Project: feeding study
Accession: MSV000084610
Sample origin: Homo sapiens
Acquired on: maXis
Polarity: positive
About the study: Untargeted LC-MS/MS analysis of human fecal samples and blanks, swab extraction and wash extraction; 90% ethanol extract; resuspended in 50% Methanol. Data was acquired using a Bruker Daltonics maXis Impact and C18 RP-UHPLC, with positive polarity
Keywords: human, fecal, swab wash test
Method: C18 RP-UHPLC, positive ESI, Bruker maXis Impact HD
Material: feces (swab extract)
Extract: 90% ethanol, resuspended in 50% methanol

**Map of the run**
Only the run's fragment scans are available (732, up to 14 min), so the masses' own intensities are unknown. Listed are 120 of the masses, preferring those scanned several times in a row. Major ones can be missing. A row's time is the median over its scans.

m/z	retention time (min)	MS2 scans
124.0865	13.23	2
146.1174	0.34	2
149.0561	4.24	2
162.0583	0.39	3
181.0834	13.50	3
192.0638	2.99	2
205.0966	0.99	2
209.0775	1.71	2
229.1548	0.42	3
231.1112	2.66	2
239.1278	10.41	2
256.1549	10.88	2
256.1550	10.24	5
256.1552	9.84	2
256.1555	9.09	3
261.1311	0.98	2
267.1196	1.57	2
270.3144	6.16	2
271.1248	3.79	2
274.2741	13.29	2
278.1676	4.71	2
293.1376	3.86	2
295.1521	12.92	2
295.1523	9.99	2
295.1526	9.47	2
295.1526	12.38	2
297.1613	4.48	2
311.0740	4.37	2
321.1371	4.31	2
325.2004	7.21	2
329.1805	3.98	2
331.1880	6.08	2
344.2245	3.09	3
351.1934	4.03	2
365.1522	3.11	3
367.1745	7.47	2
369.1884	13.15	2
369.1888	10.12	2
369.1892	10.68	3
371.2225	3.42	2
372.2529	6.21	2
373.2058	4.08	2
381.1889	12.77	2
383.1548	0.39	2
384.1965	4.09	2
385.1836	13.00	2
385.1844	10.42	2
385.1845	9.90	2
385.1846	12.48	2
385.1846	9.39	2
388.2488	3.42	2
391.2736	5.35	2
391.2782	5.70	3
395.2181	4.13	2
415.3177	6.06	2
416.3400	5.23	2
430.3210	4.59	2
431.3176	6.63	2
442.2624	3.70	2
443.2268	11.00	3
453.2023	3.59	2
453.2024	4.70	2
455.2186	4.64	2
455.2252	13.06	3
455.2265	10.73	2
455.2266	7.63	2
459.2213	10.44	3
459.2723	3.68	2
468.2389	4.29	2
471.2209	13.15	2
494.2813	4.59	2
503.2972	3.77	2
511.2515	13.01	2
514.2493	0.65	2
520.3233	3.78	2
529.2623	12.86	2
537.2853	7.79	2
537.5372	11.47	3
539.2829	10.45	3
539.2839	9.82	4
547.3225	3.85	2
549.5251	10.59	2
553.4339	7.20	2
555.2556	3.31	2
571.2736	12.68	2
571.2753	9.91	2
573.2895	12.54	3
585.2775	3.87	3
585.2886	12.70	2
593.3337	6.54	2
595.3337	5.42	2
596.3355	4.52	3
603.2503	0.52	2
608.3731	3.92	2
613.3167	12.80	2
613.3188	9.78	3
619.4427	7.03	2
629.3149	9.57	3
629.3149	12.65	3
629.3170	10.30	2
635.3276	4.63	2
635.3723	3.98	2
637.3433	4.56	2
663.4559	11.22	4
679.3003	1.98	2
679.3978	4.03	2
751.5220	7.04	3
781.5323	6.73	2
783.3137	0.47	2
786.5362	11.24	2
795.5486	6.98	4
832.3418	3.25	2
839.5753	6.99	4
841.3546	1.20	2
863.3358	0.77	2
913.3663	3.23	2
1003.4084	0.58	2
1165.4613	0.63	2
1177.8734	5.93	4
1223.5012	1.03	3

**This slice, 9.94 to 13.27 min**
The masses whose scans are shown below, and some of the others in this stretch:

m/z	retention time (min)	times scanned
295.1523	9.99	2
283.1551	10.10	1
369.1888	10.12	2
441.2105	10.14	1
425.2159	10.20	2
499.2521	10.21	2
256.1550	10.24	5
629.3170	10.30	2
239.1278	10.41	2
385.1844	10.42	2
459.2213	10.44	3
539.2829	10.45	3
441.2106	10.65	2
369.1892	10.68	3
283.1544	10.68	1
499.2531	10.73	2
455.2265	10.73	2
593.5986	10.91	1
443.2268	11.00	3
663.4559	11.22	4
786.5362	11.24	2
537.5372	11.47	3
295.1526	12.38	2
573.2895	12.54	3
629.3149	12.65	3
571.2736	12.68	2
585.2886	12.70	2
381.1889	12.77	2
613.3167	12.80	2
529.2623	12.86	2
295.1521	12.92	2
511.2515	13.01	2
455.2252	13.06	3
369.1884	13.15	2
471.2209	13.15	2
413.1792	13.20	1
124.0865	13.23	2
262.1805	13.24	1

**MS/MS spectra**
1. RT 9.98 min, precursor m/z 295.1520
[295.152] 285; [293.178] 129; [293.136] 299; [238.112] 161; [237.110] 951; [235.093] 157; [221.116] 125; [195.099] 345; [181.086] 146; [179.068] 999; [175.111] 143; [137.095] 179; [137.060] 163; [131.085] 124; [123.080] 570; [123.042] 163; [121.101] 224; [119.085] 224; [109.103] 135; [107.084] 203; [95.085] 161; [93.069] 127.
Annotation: Tentative composition C14H24NaO5+. This scan alone may not settle the call.
Peaks: 295.152 C14H24NaO5+ precursor; 235.093 C11H16NaO4+ (loss of C3H8O); 181.086 C10H13O3+; 179.068 C8H12NaO3+ (loss of C6H12O2); 175.111 C12H15O+; 137.060 C8H9O2+; 131.085 C10H11+; 121.101 C9H13+ (loss of C5H11NaO5); 119.085 C9H11+; 109.103 C8H13+ (loss of C6H11NaO5); 93.069 C7H9+

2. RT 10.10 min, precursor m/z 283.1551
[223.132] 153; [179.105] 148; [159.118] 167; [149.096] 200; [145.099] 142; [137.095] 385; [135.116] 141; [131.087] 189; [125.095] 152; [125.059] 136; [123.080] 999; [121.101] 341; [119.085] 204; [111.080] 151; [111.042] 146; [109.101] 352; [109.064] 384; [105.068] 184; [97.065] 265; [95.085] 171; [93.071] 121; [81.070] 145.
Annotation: Likely artemisinin, CC1CCC2C(C)C(=O)OC3OC4(C)CCC1C32OO4 (C15H22O5, [M+H]+).
Chance of each structure for C15H22O5 [M+H]+: artemisinin, CC1CCC2C(C)C(=O)OC3OC4(C)CCC1C32OO4: 71%; CC1CCC2CC(=O)OC3(C)OC4(C)CCC1C23OO4: 5%; CC1CCC23OOC(C)(O2)C2OC3(C1)C(C)C(=O)C2C: 4%; CC1COC2OC3(C)CCC4C(C)C(=O)CC1C24OO3: 3%; other: 17%
Peaks: 223.132 C13H19O3+ (loss of C2H4O2); 179.105 C11H15O2+ (loss of C4H8O3); 149.096 C10H13O+ (loss of C5H10O4); 145.099 C11H13+ (loss of C4H10O5); 137.095 C9H13O+ (loss of C6H10O4); 135.116 C10H15+ (loss of C5H8O5); 125.095 C8H13O+ (loss of C7H10O4); 125.059 C7H9O2+ (loss of C8H14O3); 121.101 C9H13+ (loss of C6H10O5); 119.085 C9H11+ (loss of C6H12O5); 111.080 C7H11O+ (loss of C8H12O4); 111.042 C6H7O2+ (loss of C9H16O3); 109.101 C8H13+ (loss of C7H10O5); 109.064 C7H9O+ (loss of C8H14O4); 105.068 C8H9+ (loss of C7H14O5); 97.065 C6H9O+ (loss of C9H14O4); 95.085 C7H11+ (loss of C8H12O5); 93.071 C7H9+ (loss of C8H14O5); 81.070 C6H9+

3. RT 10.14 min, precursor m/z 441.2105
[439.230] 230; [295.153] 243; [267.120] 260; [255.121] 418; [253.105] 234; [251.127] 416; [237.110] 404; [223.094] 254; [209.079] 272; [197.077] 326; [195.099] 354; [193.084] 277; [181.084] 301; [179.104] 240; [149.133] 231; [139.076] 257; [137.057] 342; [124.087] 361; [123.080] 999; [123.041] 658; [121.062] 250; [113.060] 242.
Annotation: Tentative composition C20H34NaO9+. This scan alone may not settle the call.
Peaks: 197.077 C8H14NaO4+; 149.133 C11H17+; 139.076 C8H11O2+; 137.057 C6H10NaO2+; 113.060 C6H9O2+

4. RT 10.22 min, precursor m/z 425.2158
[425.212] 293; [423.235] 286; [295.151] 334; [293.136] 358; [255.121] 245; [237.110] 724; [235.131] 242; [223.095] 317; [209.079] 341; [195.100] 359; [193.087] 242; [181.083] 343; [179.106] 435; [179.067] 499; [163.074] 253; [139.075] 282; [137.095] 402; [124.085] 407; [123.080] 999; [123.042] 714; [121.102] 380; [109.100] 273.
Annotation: Ion C20H34NaO8+, likely [M+Na]+ of C20H34O8; structure open. This scan alone may not settle the call.
Peaks: 425.212 C20H34NaO8+ precursor; 293.136 C14H22NaO5+ (loss of C6H12O3); 193.087 C11H13O3+; 179.106 C11H15O2+; 179.067 C8H12NaO3+; 163.074 C10H11O2+; 139.075 C8H11O2+; 137.095 C9H13O+; 121.102 C9H13+; 109.100 C8H13+

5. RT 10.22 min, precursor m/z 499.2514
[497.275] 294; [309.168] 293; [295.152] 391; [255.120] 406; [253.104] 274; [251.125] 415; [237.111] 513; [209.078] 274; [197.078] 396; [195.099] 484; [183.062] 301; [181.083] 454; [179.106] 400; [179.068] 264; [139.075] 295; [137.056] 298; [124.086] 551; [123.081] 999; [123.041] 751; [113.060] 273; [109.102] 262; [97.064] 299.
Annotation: Tentative composition C23H40NaO10+.
Peaks: 183.062 C7H12NaO4+; 181.083 C8H14NaO3+; 179.106 C11H15O2+; 139.075 C8H11O2+; 137.056 C6H10NaO2+; 113.060 C6H9O2+; 109.102 C8H13+; 97.064 C6H9O+

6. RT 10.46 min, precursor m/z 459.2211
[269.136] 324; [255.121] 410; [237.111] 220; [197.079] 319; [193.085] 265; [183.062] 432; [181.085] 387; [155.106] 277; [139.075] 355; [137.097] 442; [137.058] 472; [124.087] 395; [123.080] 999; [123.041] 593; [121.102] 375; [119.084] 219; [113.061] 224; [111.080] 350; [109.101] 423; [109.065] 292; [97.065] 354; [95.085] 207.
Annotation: Tentative composition C20H36NaO10+. This ion alone may not settle the call.
Peaks: 183.062 C7H12NaO4+; 155.106 C9H15O2+; 139.075 C8H11O2+; 137.097 C9H13O+; 121.102 C9H13+; 113.061 C6H9O2+; 111.080 C7H11O+; 109.101 C8H13+; 109.065 C7H9O+; 97.065 C6H9O+; 95.085 C7H11+

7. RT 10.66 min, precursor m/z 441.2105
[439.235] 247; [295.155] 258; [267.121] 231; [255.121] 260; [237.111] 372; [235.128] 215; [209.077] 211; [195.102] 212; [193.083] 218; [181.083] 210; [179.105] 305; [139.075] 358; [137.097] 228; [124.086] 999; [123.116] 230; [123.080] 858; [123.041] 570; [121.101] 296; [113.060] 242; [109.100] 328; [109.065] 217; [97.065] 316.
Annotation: Tentative composition C20H34NaO9+. This scan alone may not settle the call.
Peaks: 295.155 C16H23O5+; 235.128 C12H20NaO3+; 209.077 C9H14NaO4+; 195.102 C11H15O3+; 139.075 C8H11O2+; 137.097 C9H13O+; 123.116 C9H15+; 121.101 C9H13+; 113.060 C6H9O2+; 109.100 C8H13+; 109.065 C7H9O+; 97.065 C6H9O+

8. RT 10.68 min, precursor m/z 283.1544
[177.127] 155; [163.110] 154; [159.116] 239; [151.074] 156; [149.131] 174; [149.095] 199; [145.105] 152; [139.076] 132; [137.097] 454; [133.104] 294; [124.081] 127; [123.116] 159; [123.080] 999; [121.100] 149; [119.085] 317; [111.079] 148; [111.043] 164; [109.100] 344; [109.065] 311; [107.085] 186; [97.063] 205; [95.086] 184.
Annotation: Likely artemisinin, CC1CCC2C(C)C(=O)OC3OC4(C)CCC1C32OO4 (C15H22O5, [M+H]+).
Chance of each structure for C15H22O5 [M+H]+: artemisinin, CC1CCC2C(C)C(=O)OC3OC4(C)CCC1C32OO4: 72%; CC1CCC2CC(=O)OC3(C)OC4(C)CCC1C23OO4: 5%; CC1CCC23OOC(C)(O2)C2OC3(C1)C(C)C(=O)C2C: 4%; CC1COC2OC3(C)CCC4C(C)C(=O)CC1C24OO3: 3%; other: 16%
Peaks: 177.127 C12H17O+ (loss of C3H6O4); 163.110 C11H15O+ (loss of C4H8O4); 159.116 C12H15+ (loss of C3H8O5); 151.074 C9H11O2+ (loss of C6H12O3); 149.131 C11H17+ (loss of C4H6O5); 149.095 C10H13O+ (loss of C5H10O4); 139.076 C8H11O2+ (loss of C7H12O3); 137.097 C9H13O+ (loss of C6H10O4); 123.116 C9H15+ (loss of C6H8O5); 121.100 C9H13+ (loss of C6H10O5); 119.085 C9H11+ (loss of C6H12O5); 111.079 C7H11O+ (loss of C8H12O4); 111.043 C6H7O2+ (loss of C9H16O3); 109.100 C8H13+ (loss of C7H10O5); 109.065 C7H9O+ (loss of C8H14O4); 107.085 C8H11+ (loss of C7H12O5); 97.063 C6H9O+ (loss of C9H14O4); 95.086 C7H11+ (loss of C8H12O5)

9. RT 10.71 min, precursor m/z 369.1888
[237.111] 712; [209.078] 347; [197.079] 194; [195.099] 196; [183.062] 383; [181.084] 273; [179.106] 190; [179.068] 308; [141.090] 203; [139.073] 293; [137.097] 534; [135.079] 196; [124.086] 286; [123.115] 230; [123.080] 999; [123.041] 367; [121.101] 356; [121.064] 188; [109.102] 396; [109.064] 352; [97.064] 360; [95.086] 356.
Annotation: Ion C17H30NaO7+, likely [M+Na]+ of C17H30O7; structure open. This scan alone may not settle the call.
Peaks: 237.111 C11H18NaO4+ (loss of C6H12O3); 209.078 C9H14NaO4+ (loss of C8H16O3); 179.106 C11H15O2+; 141.090 C8H13O2+; 137.097 C9H13O+; 135.079 C9H11O+; 121.101 C9H13+; 121.064 C8H9O+; 109.102 C8H13+; 109.064 C7H9O+; 97.064 C6H9O+; 95.086 C7H11+

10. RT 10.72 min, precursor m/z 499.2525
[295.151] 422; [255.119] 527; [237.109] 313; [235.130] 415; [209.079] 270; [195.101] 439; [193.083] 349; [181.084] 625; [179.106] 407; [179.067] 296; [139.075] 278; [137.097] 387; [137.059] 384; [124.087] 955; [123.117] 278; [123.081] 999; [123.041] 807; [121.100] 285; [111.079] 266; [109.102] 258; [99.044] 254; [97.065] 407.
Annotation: Tentative composition C23H40NaO10+.
Peaks: 193.083 C9H14NaO3+; 179.106 C11H15O2+; 179.067 C8H12NaO3+; 139.075 C8H11O2+; 137.097 C9H13O+; 123.117 C9H15+; 109.102 C8H13+; 99.044 C5H7O2+; 97.065 C6H9O+

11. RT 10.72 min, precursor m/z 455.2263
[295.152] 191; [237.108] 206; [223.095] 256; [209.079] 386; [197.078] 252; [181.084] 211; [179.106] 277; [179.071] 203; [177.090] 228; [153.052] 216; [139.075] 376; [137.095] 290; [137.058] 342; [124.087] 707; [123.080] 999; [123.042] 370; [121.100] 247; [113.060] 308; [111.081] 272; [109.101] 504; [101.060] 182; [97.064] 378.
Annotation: Tentative composition C21H36NaO9+. This scan alone may not settle the call.
Peaks: 237.108 C11H18NaO4+; 179.106 C11H15O2+; 179.071 C10H11O3+; 153.052 C6H10NaO3+; 139.075 C8H11O2+; 113.060 C6H9O2+; 111.081 C7H11O+; 109.101 C8H13+; 101.060 C5H9O2+; 97.064 C6H9O+

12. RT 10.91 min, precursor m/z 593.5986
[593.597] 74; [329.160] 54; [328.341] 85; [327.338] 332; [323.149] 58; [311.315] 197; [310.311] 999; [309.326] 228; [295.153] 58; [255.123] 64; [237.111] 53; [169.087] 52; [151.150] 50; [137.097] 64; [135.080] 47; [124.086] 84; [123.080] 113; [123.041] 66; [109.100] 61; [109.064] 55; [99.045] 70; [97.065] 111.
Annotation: Tentative composition C38H77N2O2+.
Chance of each structure for C38H76N2O2 [M+H]+: CCCCCCCCCCCCCCCCCC(=O)NCCNC(=O)CCCCCCCCCCCCCCCCC: 44%; CC(C)CCCCCCCCCCCCCCC(=O)NCCNC(=O)CCCCCCCCCCCCCCC(C)C: 5%; other: 51%
Peaks: 593.597 C38H77N2O2+ precursor; 327.338 C20H43N2O+; 310.311 C20H40NO+; 309.326 C20H41N2+; 137.097 C9H13O+; 135.080 C9H11O+; 109.100 C8H13+; 109.064 C7H9O+; 99.045 C5H7O2+; 97.065 C6H9O+

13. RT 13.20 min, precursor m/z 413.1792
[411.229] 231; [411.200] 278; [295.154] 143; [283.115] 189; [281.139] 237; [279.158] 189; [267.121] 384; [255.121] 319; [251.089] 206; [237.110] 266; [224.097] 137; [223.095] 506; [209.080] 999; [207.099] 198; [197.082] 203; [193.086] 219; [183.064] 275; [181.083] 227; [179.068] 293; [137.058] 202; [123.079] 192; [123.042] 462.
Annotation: Tentative composition C18H30NaO9+. This scan alone may not settle the call.
Peaks: 281.139 C15H21O5+; 267.121 C12H20NaO5+ (loss of C6H10O4); 251.089 C11H16NaO5+ (loss of C7H14O4); 197.082 C10H13O4+; 193.086 C11H13O3+; 181.083 C8H14NaO3+

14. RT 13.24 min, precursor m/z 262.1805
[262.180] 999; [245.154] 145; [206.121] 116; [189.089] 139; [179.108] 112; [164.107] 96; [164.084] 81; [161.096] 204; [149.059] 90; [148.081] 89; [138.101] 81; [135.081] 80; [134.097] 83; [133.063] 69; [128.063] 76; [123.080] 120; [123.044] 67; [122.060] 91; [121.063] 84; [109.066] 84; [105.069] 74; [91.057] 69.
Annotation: Tentative composition C16H24NO2+.
Peaks: 262.180 C16H24NO2+ precursor; 245.154 C16H21O2+ (loss of NH3); 189.089 C12H13O2+ (loss of C4H11N); 179.108 C11H15O2+ (loss of C5H9N); 164.107 C10H14NO+ (loss of C6H10O); 161.096 C11H13O+ (loss of C5H11NO); 149.059 C9H9O2+ (loss of C7H15N); 135.081 C9H11O+ (loss of C7H13NO); 134.097 C9H12N+ (loss of C7H12O2); 133.063 C9H9O+ (loss of C7H15NO); 122.060 C7H8NO+ (loss of C9H16O); 121.063 C8H9O+ (loss of C8H15NO); 109.066 C7H9O+ (loss of C9H15NO); 105.069 C8H9+ (loss of C8H15NO2)

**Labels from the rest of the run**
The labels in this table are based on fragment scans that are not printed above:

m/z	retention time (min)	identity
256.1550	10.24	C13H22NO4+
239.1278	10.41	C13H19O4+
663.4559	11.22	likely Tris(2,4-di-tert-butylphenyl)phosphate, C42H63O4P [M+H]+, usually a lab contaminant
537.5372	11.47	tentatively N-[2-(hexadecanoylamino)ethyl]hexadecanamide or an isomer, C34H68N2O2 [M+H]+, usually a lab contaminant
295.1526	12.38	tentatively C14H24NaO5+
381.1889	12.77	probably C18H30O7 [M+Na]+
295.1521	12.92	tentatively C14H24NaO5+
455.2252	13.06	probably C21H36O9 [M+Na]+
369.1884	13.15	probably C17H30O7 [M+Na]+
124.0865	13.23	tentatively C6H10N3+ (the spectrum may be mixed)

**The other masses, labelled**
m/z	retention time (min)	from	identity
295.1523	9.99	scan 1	tentatively C14H24NaO5+
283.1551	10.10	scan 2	likely artemisinin, C15H22O5 [M+H]+
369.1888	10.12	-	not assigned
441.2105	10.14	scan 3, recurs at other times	tentatively C20H34NaO9+ (perhaps background, or a peak's tail)
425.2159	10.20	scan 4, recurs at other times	probably C20H34O8 [M+Na]+ (perhaps background, or a peak's tail)
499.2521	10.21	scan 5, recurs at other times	tentatively C23H40NaO10+ (perhaps background, or a peak's tail)
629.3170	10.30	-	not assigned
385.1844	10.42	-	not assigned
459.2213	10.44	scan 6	tentatively C20H36NaO10+
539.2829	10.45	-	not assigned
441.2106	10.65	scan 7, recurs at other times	tentatively C20H34NaO9+ (perhaps background, or a peak's tail)
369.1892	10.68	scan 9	probably C17H30O7 [M+Na]+
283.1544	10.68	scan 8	likely artemisinin, C15H22O5 [M+H]+
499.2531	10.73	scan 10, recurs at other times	tentatively C23H40NaO10+ (perhaps background, or a peak's tail)
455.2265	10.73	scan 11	tentatively C21H36NaO9+
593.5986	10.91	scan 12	tentatively C38H77N2O2+
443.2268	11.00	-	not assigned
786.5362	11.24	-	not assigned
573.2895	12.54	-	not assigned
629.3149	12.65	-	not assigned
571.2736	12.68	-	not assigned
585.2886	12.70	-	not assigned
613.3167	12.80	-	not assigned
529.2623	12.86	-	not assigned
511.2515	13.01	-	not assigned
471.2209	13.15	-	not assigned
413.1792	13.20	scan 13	tentatively C18H30NaO9+
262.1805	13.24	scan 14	tentatively C16H24NO2+